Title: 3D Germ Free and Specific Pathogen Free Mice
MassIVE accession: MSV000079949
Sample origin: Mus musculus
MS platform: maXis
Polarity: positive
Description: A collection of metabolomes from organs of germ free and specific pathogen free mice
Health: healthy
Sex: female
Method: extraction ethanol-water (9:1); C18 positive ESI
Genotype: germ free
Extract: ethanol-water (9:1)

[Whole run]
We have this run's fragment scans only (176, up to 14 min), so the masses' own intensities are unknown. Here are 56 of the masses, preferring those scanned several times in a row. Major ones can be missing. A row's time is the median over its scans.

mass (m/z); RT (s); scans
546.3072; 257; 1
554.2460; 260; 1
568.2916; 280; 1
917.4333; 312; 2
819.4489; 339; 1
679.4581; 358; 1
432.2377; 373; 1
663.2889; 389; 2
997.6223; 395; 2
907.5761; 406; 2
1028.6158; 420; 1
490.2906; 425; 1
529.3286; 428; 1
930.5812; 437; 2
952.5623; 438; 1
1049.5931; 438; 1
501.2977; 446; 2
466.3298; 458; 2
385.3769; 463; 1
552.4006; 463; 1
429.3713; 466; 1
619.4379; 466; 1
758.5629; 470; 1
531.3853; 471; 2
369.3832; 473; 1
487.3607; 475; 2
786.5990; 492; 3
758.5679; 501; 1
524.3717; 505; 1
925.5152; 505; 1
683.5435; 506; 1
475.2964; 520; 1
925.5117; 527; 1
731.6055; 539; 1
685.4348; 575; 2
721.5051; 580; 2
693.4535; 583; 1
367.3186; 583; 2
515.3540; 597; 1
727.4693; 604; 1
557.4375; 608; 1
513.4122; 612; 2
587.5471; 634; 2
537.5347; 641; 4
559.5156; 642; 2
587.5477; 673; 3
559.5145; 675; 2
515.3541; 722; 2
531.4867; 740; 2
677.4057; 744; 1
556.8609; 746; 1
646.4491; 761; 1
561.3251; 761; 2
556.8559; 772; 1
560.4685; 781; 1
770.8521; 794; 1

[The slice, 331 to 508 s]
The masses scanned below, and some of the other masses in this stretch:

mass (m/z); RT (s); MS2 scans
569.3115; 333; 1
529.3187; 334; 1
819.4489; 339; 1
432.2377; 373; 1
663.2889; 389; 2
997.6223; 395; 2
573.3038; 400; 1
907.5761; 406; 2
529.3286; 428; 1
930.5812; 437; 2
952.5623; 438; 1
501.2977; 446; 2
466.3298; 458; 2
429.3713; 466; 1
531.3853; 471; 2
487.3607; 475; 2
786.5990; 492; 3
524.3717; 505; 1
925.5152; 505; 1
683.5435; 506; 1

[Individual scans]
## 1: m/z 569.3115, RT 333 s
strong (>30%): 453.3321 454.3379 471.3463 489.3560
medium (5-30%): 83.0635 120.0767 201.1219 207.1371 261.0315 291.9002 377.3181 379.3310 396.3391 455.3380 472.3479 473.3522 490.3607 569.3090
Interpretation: Composition C28H50NaO8S+; not identified further. Estimated probability 0.96. Class: Steroids and steroid derivatives.

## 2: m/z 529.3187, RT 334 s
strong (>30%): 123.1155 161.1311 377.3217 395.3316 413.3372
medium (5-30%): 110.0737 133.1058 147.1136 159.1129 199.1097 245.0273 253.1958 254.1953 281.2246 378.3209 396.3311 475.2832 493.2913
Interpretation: Ion formula probably C28H49O7S+. Another ion of the same compound would help confirm this.

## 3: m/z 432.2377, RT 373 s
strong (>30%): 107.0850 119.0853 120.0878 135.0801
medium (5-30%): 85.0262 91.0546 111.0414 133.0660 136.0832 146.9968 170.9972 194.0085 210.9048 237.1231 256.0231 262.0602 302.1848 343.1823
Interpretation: Composition C24H34NO6+; not identified further. Estimated probability 0.92.

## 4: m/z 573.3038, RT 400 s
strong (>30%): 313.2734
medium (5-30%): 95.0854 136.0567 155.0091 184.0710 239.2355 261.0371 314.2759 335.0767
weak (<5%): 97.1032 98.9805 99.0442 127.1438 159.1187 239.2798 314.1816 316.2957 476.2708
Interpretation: Tentatively the lipid LPI 16:0 (C25H49O12P, [M+H]+). This scan alone may not settle the call. Estimated probability 0.66.

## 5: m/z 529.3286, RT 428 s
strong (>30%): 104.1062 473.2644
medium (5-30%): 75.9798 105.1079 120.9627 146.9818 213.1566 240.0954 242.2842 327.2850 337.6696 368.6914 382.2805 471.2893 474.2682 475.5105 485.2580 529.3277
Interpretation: Mass differences fit C4H8 to 473.2644. Small ions: 104.1062 C5H14NO+. Possible markers: 104.1062 (choline). No confident formula. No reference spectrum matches.

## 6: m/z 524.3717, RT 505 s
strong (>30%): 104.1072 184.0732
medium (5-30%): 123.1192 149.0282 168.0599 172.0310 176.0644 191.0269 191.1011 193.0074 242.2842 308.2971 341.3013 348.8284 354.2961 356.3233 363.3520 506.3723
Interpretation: LPC 18:0, C26H54NO7P, [M+H]+; lysophosphatidylcholine by its class-specific fragments. The spectrum gives chain length, not branching or attachment site.

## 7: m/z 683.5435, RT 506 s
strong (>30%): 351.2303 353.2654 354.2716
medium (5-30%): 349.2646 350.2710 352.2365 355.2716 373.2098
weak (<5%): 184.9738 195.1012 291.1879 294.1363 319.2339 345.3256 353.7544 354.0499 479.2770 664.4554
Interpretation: Composition C38H76NaO8+; not identified further. Estimated probability 0.90.

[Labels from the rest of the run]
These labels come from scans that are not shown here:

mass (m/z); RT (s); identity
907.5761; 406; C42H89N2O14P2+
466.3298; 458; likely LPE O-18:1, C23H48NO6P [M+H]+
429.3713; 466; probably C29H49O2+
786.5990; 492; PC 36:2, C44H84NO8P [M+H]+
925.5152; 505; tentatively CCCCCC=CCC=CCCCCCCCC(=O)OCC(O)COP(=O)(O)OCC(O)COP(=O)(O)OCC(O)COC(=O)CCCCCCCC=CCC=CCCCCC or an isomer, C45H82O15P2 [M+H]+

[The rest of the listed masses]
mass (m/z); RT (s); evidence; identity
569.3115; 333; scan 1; C28H50NaO8S+
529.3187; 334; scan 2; tentatively C28H49O7S+
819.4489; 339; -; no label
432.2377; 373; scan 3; C24H34NO6+
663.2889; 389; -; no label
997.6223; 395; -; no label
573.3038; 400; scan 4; tentatively LPI 16:0, C25H49O12P [M+H]+
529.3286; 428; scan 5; no label
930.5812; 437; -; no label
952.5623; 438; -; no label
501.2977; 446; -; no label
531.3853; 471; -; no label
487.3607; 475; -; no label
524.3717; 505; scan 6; LPC 18:0, C26H54NO7P [M+H]+
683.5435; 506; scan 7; C38H76NaO8+